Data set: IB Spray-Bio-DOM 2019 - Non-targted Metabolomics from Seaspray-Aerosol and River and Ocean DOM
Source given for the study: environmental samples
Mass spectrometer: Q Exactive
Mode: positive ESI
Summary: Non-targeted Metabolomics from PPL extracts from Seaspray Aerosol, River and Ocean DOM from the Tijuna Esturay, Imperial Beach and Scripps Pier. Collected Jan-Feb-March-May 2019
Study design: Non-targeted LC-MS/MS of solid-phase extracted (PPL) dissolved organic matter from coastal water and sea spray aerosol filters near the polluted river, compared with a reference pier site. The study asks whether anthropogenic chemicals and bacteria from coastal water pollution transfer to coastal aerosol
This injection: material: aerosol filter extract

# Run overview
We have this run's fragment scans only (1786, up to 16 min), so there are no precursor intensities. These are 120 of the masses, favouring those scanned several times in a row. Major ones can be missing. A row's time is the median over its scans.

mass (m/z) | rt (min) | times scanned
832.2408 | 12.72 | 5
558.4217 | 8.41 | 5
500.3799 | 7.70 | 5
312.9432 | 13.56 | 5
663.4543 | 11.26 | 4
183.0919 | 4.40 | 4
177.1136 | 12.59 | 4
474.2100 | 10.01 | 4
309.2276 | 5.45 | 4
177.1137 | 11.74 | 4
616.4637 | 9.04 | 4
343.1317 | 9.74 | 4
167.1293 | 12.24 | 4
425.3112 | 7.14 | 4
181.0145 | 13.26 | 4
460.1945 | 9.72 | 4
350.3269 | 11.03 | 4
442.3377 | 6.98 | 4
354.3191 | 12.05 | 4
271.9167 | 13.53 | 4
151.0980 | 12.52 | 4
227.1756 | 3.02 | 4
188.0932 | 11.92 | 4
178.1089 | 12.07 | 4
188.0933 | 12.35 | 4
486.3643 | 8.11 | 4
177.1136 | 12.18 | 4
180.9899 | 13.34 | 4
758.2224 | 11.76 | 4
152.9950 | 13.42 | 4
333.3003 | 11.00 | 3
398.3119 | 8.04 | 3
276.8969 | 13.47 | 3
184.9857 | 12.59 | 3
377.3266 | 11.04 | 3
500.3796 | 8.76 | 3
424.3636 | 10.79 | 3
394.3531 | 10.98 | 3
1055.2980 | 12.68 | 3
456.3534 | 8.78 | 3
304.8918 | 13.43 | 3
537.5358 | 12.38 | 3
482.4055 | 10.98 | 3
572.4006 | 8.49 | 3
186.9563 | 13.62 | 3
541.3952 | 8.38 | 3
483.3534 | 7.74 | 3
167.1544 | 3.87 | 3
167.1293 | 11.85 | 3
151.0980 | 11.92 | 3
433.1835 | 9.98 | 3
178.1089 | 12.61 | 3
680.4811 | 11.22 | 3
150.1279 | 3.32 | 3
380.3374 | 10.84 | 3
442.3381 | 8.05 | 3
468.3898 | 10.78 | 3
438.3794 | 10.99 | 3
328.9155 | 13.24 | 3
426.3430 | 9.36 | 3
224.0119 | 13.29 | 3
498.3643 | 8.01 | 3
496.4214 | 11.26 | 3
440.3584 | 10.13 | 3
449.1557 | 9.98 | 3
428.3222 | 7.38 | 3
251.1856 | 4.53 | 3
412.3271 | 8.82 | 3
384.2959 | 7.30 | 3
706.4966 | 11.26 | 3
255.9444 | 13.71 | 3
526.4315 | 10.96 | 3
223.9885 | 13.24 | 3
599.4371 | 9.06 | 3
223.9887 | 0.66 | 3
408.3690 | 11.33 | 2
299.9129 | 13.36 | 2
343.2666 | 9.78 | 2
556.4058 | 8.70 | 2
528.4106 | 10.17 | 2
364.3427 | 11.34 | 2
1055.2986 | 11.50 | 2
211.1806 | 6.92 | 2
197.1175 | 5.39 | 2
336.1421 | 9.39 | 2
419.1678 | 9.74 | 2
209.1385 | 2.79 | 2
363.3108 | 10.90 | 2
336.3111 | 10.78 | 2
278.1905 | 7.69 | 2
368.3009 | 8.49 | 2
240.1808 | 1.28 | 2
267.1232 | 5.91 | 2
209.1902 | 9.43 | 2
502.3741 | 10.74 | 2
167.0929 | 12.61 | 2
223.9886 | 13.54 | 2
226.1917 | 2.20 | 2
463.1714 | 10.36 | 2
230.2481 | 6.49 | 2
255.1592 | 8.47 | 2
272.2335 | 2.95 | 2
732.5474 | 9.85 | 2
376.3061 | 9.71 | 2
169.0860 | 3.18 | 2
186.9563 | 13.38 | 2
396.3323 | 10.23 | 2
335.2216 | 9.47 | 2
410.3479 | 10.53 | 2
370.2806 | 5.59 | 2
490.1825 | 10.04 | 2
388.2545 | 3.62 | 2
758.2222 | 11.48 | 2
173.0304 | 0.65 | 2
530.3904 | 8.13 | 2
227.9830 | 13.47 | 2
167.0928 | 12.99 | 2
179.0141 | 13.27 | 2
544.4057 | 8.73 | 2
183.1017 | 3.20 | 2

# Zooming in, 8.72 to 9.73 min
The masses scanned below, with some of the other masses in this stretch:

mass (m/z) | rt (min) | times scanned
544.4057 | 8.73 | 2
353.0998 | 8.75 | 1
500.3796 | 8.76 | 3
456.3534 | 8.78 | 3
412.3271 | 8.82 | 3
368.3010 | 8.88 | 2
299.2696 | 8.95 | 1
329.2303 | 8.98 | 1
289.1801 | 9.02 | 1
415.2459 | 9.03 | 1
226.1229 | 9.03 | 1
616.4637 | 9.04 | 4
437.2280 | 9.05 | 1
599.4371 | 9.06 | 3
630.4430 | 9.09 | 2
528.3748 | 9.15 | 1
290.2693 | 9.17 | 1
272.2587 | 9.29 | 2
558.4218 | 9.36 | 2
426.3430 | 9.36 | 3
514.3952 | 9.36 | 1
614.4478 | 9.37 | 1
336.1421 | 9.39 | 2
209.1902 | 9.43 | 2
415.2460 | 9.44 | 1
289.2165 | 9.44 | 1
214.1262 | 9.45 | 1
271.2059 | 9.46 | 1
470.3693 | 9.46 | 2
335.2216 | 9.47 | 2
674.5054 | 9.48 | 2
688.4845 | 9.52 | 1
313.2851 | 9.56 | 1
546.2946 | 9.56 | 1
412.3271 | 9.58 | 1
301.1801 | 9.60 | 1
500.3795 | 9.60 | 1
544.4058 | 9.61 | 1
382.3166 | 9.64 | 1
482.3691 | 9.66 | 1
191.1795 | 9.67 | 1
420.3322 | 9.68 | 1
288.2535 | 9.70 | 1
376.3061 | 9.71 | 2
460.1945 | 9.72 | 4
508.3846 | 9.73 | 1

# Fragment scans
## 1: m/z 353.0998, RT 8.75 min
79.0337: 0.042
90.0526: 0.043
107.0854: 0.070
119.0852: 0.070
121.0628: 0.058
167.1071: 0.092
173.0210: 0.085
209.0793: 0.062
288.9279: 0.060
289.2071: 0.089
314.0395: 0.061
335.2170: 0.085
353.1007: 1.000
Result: Best ion formula, uncertain: C18H18NaO6+.

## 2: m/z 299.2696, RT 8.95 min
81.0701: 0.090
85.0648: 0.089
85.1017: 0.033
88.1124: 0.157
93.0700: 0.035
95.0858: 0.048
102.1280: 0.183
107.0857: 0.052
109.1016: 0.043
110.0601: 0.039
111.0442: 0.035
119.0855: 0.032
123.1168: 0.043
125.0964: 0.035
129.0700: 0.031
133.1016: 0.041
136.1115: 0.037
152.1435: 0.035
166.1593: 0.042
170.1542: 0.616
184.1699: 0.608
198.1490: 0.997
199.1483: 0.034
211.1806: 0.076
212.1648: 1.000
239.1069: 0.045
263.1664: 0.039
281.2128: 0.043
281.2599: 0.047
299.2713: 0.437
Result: Likely formula C17H34N2O2 ([M+H]+, ion C17H35N2O2+).
Peak assignments: 81.0701 = C6H9+; 85.0648 = C5H9O+; 88.1124 = C5H14N+; 95.0858 = C7H11+; 102.1280 = C6H16N+; 107.0857 = C8H11+; 109.1016 = C8H13+; 123.1168 = C9H15+; 133.1016 = C10H13+; 166.1593 = C11H20N+; 170.1542 = C10H20NO+; 184.1699 = C11H22NO+; 198.1490 = C11H20NO2+; 211.1806 = C12H23N2O+ (C5H12O lost); 212.1648 = C12H22NO2+ (C5H13N lost); 281.2599 = C17H33N2O+ (H2O lost); 299.2713 = C17H35N2O2+ precursor
Chance of each structure for C17H34N2O2 [M+H]+: CCCCCCNC(=O)CCCCC(=O)NCCCCC (in silico), p=19%; something else, p=81%

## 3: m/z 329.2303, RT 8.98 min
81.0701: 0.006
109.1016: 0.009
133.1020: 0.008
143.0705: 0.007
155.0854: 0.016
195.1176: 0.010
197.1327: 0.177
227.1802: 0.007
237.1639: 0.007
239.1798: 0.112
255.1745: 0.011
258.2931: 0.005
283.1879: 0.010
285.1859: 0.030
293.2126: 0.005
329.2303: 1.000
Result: Ion formula C16H34NaO5+; adduct and structure open. Another ion of the same compound would help confirm this.

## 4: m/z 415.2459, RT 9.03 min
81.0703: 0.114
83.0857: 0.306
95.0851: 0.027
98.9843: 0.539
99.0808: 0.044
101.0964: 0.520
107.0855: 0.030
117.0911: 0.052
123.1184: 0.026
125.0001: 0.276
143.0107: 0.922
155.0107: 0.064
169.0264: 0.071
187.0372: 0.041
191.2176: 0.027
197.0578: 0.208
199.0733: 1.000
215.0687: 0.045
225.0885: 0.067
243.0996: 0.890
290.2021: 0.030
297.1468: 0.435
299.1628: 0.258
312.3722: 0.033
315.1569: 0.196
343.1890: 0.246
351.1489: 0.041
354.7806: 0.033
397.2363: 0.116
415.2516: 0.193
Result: C18H39O8P, [M+H]+: CCCCOCCOP(=O)(OCCOCCCC)OCCOCCC(C)O or an isomer (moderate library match).
Peak assignments: 81.0703 = C6H9+; 83.0857 = C6H11+; 98.9843 = H4O4P+; 99.0808 = C6H11O+; 101.0964 = C6H13O+; 117.0911 = C6H13O2+; 125.0001 = C2H6O4P+; 143.0107 = C2H8O5P+; 155.0107 = C3H8O5P+; 169.0264 = C4H10O5P+; 187.0372 = C4H12O6P+; 197.0578 = C6H14O5P+; 199.0733 = C6H16O5P+; 215.0687 = C6H16O6P+; 225.0885 = C8H18O5P+; 243.0996 = C8H20O6P+; 297.1468 = C12H26O6P+; 299.1628 = C12H28O6P+; 315.1569 = C12H28O7P+; 343.1890 = C14H32O7P+ (C4H8O lost); 397.2363 = C18H38O7P+ (H2O lost)

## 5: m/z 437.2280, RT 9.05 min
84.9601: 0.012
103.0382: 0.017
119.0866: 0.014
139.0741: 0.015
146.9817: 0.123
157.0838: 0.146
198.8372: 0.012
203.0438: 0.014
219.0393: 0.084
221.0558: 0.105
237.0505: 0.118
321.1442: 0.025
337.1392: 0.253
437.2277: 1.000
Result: Appears at about the same time as scan 4, and together they fit one molecule, C18H39O8P, as [M+H]+ there and [M+Na]+ here. So this ion is probably C18H39NaO8P+.
Peak assignments: 103.0382 = C4H7O3+; 119.0866 = C9H11+; 139.0741 = C6H12NaO2+; 146.9817 = C2H5NaO4P+; 157.0838 = C6H14NaO3+; 203.0438 = C6H13NaO4P+; 219.0393 = C6H13NaO5P+; 221.0558 = C6H15NaO5P+; 237.0505 = C6H15NaO6P+; 321.1442 = C12H27NaO6P+; 337.1392 = C12H27NaO7P+; 437.2277 = C18H39NaO8P+ precursor
Chance of each structure for C18H39O8P [M+Na]+: bis(2-butoxyethyl) 2-(4-hydroxybutoxy)ethyl phosphate, CCCCOCCOP(=O)(OCCOCCCC)OCCOCCCCO, p=36%; bis(2-butoxyethyl) 2-(3-hydroxybutoxy)ethyl phosphate, CCCCOCCOP(=O)(OCCOCCCC)OCCOCCC(C)O, p=25%; bis(2-butoxyethyl) 2-(2-hydroxybutoxy)ethyl phosphate, CCCCOCCOP(=O)(OCCOCCCC)OCCOCC(O)CC (in silico), p=4%; something else, p=35%

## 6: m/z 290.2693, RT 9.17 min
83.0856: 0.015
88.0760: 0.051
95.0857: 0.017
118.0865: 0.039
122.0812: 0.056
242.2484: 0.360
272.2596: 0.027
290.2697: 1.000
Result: Likely formula C16H35NO3 ([M+H]+, ion C16H36NO3+). Likely class: Organonitrogen compounds.
Peak assignments: 83.0856 = C6H11+; 88.0760 = C4H10NO+; 95.0857 = C7H11+; 118.0865 = C5H12NO2+; 122.0812 = C4H12NO3+; 242.2484 = C15H32NO+ (CH4O2 lost); 272.2596 = C16H34NO2+ (H2O lost); 290.2697 = C16H36NO3+ precursor
Chance of each structure for C16H35NO3 [M+H]+: N,N-bis(2-hydroxyethyl)dodecan-1-amine oxide, CCCCCCCCCCCC[N+]([O-])(CCO)CCO, p=46%; something else, p=54%

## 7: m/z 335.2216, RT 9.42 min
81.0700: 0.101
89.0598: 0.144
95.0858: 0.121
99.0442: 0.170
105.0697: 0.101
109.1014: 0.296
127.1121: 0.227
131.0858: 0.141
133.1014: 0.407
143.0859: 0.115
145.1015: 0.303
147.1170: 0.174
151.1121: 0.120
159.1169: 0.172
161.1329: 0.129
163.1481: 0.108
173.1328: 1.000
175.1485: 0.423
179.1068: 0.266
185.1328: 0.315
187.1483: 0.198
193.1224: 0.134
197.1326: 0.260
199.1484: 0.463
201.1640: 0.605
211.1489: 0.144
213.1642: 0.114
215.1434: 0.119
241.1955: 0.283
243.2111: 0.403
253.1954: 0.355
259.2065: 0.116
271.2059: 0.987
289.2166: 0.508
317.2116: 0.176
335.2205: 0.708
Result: Likely formula C20H30O4 ([M+H]+, ion C20H31O4+).
Peak assignments: 81.0700 = C6H9+; 95.0858 = C7H11+; 99.0442 = C5H7O2+; 105.0697 = C8H9+; 109.1014 = C8H13+; 127.1121 = C8H15O+; 131.0858 = C10H11+; 133.1014 = C10H13+; 143.0859 = C11H11+; 145.1015 = C11H13+; 147.1170 = C11H15+; 151.1121 = C10H15O+; 159.1169 = C12H15+; 161.1329 = C12H17+; 163.1481 = C12H19+; 173.1328 = C13H17+; 175.1485 = C13H19+; 179.1068 = C11H15O2+; 185.1328 = C14H17+; 187.1483 = C14H19+; 193.1224 = C12H17O2+; 199.1484 = C15H19+; 201.1640 = C15H21+; 213.1642 = C16H21+; 215.1434 = C15H19O+; 241.1955 = C18H25+ (C2H6O4 lost); 243.2111 = C18H27+ (C2H4O4 lost); 253.1954 = C19H25+; 259.2065 = C18H27O+ (C2H4O3 lost); 271.2059 = C19H27O+ (CH2O2 + H2O lost); 289.2166 = C19H29O2+ (CH2O2 lost); 317.2116 = C20H29O3+ (H2O lost); 335.2205 = C20H31O4+ precursor

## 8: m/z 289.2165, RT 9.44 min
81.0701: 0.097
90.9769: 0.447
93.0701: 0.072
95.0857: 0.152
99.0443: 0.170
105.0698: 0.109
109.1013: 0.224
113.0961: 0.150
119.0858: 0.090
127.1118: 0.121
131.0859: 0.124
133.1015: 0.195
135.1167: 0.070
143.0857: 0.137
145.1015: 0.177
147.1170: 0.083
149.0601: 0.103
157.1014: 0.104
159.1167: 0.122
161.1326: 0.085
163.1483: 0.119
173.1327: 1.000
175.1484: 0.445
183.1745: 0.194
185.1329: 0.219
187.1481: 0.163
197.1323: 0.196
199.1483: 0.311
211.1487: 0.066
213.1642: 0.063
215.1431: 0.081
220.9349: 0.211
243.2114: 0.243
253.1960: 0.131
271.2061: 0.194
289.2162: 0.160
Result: Ion formula C19H29O2+; adduct and structure open.
Peak assignments: 81.0701 = C6H9+; 93.0701 = C7H9+; 95.0857 = C7H11+; 99.0443 = C5H7O2+; 105.0698 = C8H9+; 109.1013 = C8H13+; 113.0961 = C7H13O+; 119.0858 = C9H11+; 127.1118 = C8H15O+; 131.0859 = C10H11+; 133.1015 = C10H13+; 135.1167 = C10H15+; 143.0857 = C11H11+; 145.1015 = C11H13+; 147.1170 = C11H15+; 149.0601 = C9H9O2+; 157.1014 = C12H13+; 159.1167 = C12H15+; 161.1326 = C12H17+; 163.1483 = C12H19+; 173.1327 = C13H17+; 175.1484 = C13H19+; 183.1745 = C12H23O+; 185.1329 = C14H17+; 187.1481 = C14H19+; 199.1483 = C15H19+ (C4H10O2 lost); 211.1487 = C16H19+; 213.1642 = C16H21+ (C3H8O2 lost); 215.1431 = C15H19O+ (C4H10O lost); 243.2114 = C18H27+ (CH2O2 lost); 253.1960 = C19H25+ (2 H2O lost); 271.2061 = C19H27O+ (H2O lost); 289.2162 = C19H29O2+ precursor

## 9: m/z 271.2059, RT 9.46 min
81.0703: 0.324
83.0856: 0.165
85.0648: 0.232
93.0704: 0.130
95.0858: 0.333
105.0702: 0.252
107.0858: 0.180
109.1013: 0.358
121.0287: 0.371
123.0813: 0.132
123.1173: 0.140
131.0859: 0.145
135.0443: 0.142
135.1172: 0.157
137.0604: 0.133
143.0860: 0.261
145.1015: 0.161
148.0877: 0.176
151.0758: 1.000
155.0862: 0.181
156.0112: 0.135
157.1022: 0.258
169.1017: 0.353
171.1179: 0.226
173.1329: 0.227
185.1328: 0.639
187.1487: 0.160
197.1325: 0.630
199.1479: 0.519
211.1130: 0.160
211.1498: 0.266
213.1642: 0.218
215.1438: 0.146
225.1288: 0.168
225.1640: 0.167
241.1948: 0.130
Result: Ion formula C19H27O+; adduct and structure open. A better scan would help confirm this.
Peak assignments: 81.0703 = C6H9+; 83.0856 = C6H11+; 85.0648 = C5H9O+; 93.0704 = C7H9+; 95.0858 = C7H11+; 105.0702 = C8H9+; 107.0858 = C8H11+; 109.1013 = C8H13+; 123.0813 = C8H11O+; 123.1173 = C9H15+; 131.0859 = C10H11+; 135.1172 = C10H15+; 143.0860 = C11H11+; 145.1015 = C11H13+; 148.0877 = C10H12O+•; 155.0862 = C12H11+; 157.1022 = C12H13+; 169.1017 = C13H13+; 171.1179 = C13H15+; 173.1329 = C13H17+ (C6H10O lost); 185.1328 = C14H17+ (C5H10O lost); 187.1487 = C14H19+ (C5H8O lost); 197.1325 = C15H17+ (C4H10O lost); 199.1479 = C15H19+ (C4H8O lost); 213.1642 = C16H21+ (C3H6O lost); 215.1438 = C15H19O+ (C4H8 lost); 225.1640 = C17H21+ (C2H6O lost); 241.1948 = C18H25+ (CH2O lost)
Chance of each structure for C19H26O [M+H]+: C=C1CCCC2(C)c3ccc(C(C)C)cc3C(O)CC12, p=10%; CC(C)c1ccc2c(c1)C=CC1C(C)(O)CCCC21C (in silico), p=5%; something else, p=85%

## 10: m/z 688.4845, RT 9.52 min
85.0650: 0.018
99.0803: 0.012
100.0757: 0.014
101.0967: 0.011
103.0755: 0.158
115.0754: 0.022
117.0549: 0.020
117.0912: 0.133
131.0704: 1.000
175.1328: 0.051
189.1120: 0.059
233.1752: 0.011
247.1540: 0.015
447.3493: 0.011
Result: Likely formula C33H66O13 ([M+NH4]+, ion C33H70NO13+).
Peak assignments: 103.0755 = C5H11O2+; 117.0912 = C6H13O2+; 131.0704 = C6H11O3+; 175.1328 = C9H19O3+; 189.1120 = C9H17O4+
Chance of each structure for C33H66O13 [M+NH4]+: CC(O)COC(C)COC(C)COC(C)COC(C)COC(C)COC(C)COC(C)COC(C)COC(C)COC(C)C(=O)O (in silico), p=12%; CC(O)COC(C)COC(C)COC(C)COC(C)COC(C)COC(C)COC(C)COC(C)COC(C)COCCC(=O)O, p=6%; something else, p=82%

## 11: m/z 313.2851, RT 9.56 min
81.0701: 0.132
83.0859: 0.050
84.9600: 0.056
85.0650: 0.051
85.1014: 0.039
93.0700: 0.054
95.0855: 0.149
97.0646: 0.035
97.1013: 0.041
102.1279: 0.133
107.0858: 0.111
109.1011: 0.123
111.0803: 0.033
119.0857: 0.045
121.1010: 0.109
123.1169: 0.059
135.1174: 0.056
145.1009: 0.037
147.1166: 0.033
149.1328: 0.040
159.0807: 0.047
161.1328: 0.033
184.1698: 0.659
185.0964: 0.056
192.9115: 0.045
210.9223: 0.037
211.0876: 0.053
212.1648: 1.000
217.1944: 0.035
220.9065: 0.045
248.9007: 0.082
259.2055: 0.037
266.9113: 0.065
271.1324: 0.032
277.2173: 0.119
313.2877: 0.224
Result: Best ion formula, uncertain: C18H37N2O2+. Another ion of the same compound would help confirm this.
Peak assignments: 81.0701 = C6H9+; 83.0859 = C6H11+; 85.0650 = C5H9O+; 93.0700 = C7H9+; 95.0855 = C7H11+; 97.1013 = C7H13+; 102.1279 = C6H16N+; 107.0858 = C8H11+; 109.1011 = C8H13+; 119.0857 = C9H11+; 121.1010 = C9H13+; 123.1169 = C9H15+; 135.1174 = C10H15+; 149.1328 = C11H17+; 184.1698 = C11H22NO+; 212.1648 = C12H22NO2+; 313.2877 = C18H37N2O2+ precursor

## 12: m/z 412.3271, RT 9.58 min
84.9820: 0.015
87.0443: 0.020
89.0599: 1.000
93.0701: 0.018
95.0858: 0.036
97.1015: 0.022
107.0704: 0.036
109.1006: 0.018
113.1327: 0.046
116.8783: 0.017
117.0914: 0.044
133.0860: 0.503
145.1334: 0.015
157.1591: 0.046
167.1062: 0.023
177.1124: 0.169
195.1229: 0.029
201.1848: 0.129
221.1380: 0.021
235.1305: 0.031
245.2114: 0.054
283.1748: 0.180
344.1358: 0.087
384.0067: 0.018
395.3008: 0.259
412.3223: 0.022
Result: Likely formula C20H42O7 ([M+NH4]+, ion C20H46NO7+). Likely class: Organooxygen compounds.
Peak assignments: 89.0599 = C4H9O2+; 113.1327 = C8H17+; 117.0914 = C6H13O2+; 133.0860 = C6H13O3+; 157.1591 = C10H21O+; 177.1124 = C8H17O4+; 201.1848 = C12H25O2+; 283.1748 = C12H27O7+; 395.3008 = C20H43O7+ (NH3 lost)
Chance of each structure for C20H42O7 [M+NH4]+: CCCCCCCCOCCOCCOCCOCCOCCOCCO, p=38%; CCCCC(CC)COCCOCCOCCOCCOCCOCCO, p=4%; something else, p=58%

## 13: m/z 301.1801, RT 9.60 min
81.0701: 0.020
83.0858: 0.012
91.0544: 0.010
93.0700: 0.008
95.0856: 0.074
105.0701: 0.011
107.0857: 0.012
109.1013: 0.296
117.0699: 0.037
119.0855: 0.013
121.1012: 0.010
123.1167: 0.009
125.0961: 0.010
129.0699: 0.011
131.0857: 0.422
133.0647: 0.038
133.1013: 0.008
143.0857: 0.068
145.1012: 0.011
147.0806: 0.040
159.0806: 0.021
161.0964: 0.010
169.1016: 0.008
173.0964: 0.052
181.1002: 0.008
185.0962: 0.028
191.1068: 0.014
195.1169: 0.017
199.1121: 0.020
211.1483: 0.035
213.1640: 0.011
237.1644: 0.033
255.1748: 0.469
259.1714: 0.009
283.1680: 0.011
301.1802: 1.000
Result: Likely formula C19H24O3 ([M+H]+, ion C19H25O3+). Likely class: Prenol lipids.
Peak assignments: 81.0701 = C6H9+; 95.0856 = C7H11+; 109.1013 = C8H13+; 117.0699 = C9H9+; 131.0857 = C10H11+; 133.0647 = C9H9O+; 143.0857 = C11H11+; 147.0806 = C10H11O+; 159.0806 = C11H11O+; 173.0964 = C12H13O+; 185.0962 = C13H13O+; 199.1121 = C14H15O+; 211.1483 = C16H19+ (C3H6O3 lost); 237.1644 = C18H21+ (CH2O2 + H2O lost); 255.1748 = C18H23O+ (CH2O2 lost); 301.1802 = C19H25O3+ precursor
Chance of each structure for C19H24O3 [M+H]+: Angustanoic acid G, CC(=O)c1ccc2c(c1)CCC1C(C)(C(=O)O)CCCC21C, p=49%; something else, p=51%

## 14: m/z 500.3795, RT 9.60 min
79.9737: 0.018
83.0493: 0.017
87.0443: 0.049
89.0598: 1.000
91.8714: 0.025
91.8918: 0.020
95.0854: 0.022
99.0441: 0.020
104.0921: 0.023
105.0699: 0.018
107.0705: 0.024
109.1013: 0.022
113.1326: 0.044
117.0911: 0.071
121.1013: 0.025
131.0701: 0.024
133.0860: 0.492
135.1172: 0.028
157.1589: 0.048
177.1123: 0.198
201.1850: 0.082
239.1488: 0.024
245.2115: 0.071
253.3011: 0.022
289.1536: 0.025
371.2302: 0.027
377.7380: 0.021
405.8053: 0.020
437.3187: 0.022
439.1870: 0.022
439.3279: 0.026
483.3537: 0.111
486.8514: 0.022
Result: Likely formula C24H50O9 ([M+NH4]+, ion C24H54NO9+). Likely class: Organooxygen compounds.
Peak assignments: 87.0443 = C4H7O2+; 89.0598 = C4H9O2+; 113.1326 = C8H17+; 117.0911 = C6H13O2+; 133.0860 = C6H13O3+; 157.1589 = C10H21O+; 177.1123 = C8H17O4+; 201.1850 = C12H25O2+; 245.2115 = C14H29O3+; 483.3537 = C24H51O9+ (NH3 lost)
Chance of each structure for C24H50O9 [M+NH4]+: CCCCCCCCOCCOCCOCCOCCOCCOCCOCCOCCO, p=47%; CCCCC(CC)COCCOCCOCCOCCOCCOCCOCCOCCO, p=5%; something else, p=48%

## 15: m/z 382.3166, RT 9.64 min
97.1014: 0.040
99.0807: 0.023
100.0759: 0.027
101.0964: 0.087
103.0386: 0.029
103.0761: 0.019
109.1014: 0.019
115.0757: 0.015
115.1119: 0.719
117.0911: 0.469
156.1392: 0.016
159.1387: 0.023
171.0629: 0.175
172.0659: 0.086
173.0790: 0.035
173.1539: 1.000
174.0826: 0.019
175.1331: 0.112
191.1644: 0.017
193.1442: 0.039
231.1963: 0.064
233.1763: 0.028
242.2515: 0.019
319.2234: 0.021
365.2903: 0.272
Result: Likely formula C19H40O6 ([M+NH4]+, ion C19H44NO6+). Likely class: Organooxygen compounds.
Peak assignments: 97.1014 = C7H13+; 101.0964 = C6H13O+; 115.1119 = C7H15O+; 117.0911 = C6H13O2+; 173.1539 = C10H21O2+; 175.1331 = C9H19O3+; 365.2903 = C19H41O6+ (NH3 lost)

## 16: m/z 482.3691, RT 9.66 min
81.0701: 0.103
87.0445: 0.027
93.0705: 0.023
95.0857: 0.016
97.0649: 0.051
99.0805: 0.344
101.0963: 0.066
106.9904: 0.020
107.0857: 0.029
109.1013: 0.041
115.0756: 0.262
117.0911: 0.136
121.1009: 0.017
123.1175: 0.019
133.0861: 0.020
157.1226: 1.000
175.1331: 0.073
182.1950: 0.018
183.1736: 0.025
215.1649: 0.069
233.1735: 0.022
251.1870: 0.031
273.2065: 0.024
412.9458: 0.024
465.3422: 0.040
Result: Likely formula C24H48O8 ([M+NH4]+, ion C24H52NO8+).
Peak assignments: 81.0701 = C6H9+; 97.0649 = C6H9O+; 99.0805 = C6H11O+; 101.0963 = C6H13O+; 109.1013 = C8H13+; 115.0756 = C6H11O2+; 117.0911 = C6H13O2+; 157.1226 = C9H17O2+; 175.1331 = C9H19O3+; 215.1649 = C12H23O3+
Chance of each structure for C24H48O8 [M+NH4]+: C=CCOCC(C)OCC(C)OCC(C)OCC(C)OCC(C)OCC(C)OCC(C)O (in silico), p=16%; 1,5,9,13,17,21,25,29-octaoxacyclodotriacontane, C1COCCCOCCCOCCCOCCCOCCCOCCCOCCCOC1, p=5%; CCC(C)(C)C(=O)OCCCOCCCOCCCOCCCOCCCOCCCO, p=5%; something else, p=74%

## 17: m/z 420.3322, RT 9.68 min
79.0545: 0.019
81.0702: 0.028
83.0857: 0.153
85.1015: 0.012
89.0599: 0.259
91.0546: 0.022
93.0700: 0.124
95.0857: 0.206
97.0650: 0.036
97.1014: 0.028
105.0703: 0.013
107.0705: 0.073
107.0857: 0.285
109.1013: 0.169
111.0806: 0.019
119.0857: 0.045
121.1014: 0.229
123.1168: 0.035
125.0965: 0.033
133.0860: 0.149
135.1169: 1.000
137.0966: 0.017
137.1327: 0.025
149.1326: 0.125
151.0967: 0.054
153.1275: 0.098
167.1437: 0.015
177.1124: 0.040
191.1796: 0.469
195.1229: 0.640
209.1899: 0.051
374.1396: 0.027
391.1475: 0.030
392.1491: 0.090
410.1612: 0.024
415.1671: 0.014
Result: Likely formula C22H42O6 ([M+NH4]+, ion C22H46NO6+).
Peak assignments: 83.0857 = C6H11+; 93.0700 = C7H9+; 95.0857 = C7H11+; 107.0705 = C4H11O3+; 107.0857 = C8H11+; 109.1013 = C8H13+; 119.0857 = C9H11+; 121.1014 = C9H13+; 135.1169 = C10H15+; 149.1326 = C11H17+; 151.0967 = C6H15O4+; 153.1275 = C10H17O+; 191.1796 = C14H23+; 195.1229 = C8H19O5+; 209.1899 = C14H25O+

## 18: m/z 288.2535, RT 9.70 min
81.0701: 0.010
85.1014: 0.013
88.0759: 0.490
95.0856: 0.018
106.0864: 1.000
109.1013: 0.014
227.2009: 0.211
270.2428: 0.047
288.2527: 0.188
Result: [M+H]+ of C16H33NO3: Lauryl diethanolamide, CCCCCCCCCCCC(=O)N(CCO)CCO, or an isomer much like it. Likely class: Fatty Acyls.
Peak assignments: 88.0759 = C4H10NO+; 106.0864 = C4H12NO2+; 227.2009 = C14H27O2+ (C2H7NO lost); 270.2428 = C16H32NO2+ (H2O lost); 288.2527 = C16H34NO3+ precursor
Chance of each structure for C16H33NO3 [M+H]+: Lauryl diethanolamide, CCCCCCCCCCCC(=O)N(CCO)CCO, p=16%; something else, p=84%

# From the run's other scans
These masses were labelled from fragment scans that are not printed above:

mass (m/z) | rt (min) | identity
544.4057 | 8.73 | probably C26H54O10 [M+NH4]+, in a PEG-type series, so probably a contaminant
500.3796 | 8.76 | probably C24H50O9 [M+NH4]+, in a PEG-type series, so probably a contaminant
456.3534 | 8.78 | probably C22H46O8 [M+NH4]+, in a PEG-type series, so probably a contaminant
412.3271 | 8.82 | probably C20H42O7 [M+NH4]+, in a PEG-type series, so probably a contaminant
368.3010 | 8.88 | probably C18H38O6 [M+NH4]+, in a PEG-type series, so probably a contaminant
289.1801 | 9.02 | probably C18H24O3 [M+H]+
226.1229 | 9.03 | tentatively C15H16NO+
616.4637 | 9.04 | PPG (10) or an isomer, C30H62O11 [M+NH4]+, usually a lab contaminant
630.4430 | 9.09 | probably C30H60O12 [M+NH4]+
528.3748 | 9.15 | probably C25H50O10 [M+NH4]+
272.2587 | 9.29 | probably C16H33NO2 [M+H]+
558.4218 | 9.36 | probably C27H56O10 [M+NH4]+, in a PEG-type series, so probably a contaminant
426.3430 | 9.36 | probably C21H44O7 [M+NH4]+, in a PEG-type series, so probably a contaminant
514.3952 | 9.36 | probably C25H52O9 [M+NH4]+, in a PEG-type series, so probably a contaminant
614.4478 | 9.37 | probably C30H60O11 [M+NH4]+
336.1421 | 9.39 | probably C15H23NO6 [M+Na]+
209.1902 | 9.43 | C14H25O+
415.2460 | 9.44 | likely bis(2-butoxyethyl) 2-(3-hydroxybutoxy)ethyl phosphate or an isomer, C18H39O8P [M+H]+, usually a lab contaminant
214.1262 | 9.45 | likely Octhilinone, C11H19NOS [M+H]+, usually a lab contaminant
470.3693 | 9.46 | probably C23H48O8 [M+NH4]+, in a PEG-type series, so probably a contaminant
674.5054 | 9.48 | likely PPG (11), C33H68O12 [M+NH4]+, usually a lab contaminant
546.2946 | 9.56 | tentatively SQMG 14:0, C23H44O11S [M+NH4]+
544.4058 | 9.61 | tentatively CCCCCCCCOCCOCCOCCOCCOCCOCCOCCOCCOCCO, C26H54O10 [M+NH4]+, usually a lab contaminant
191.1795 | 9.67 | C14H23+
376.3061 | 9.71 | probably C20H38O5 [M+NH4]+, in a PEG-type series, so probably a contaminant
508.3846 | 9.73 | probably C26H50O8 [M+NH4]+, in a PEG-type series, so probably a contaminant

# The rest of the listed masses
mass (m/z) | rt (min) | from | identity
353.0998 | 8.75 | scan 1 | tentatively C18H18NaO6+
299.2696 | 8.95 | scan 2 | probably C17H34N2O2 [M+H]+
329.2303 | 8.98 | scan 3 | probably C16H34NaO5+
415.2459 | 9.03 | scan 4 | tentatively CCCCOCCOP(=O)(OCCOCCCC)OCCOCCC(C)O or an isomer, C18H39O8P [M+H]+, usually a lab contaminant
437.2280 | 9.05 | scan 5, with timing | probably [M+Na]+ of the molecule that gives 415.2459 (tentatively CCCCOCCOP(=O)(OCCOCCCC)OCCOCCC(C)O or an isomer), usually a lab contaminant
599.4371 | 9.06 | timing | probably [M+H]+ of the molecule that gives 616.4637 (PPG (10) or an isomer), usually a lab contaminant
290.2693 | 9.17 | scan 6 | probably C16H35NO3 [M+H]+
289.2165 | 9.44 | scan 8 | C19H29O2+
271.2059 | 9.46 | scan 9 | probably C19H27O+
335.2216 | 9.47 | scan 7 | probably C20H30O4 [M+H]+
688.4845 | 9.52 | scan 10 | probably C33H66O13 [M+NH4]+
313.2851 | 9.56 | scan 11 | tentatively C18H37N2O2+
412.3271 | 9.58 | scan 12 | probably C20H42O7 [M+NH4]+
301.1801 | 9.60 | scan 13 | probably C19H24O3 [M+H]+
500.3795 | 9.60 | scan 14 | probably C24H50O9 [M+NH4]+
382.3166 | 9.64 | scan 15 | probably C19H40O6 [M+NH4]+, in a PEG-type series, so probably a contaminant
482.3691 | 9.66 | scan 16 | probably C24H48O8 [M+NH4]+
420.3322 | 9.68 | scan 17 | probably C22H42O6 [M+NH4]+, in a PEG-type series, so probably a contaminant
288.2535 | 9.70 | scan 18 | Lauryl diethanolamide or an isomer, C16H33NO3 [M+H]+, usually a lab contaminant
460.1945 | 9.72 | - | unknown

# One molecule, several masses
- At 9.03 min, 2 masses probably come from one molecule, tentatively CCCCOCCOP(=O)(OCCOCCCC)OCCOCCC(C)O or an isomer (C18H39O8P), usually a lab contaminant: 415.2459 [M+H]+ and 437.2280 [M+Na]+.
- At 9.04 min, 2 masses probably come from one molecule, PPG (10) or an isomer (C30H62O11), usually a lab contaminant: 616.4637 [M+NH4]+ and 599.4371 [M+H]+.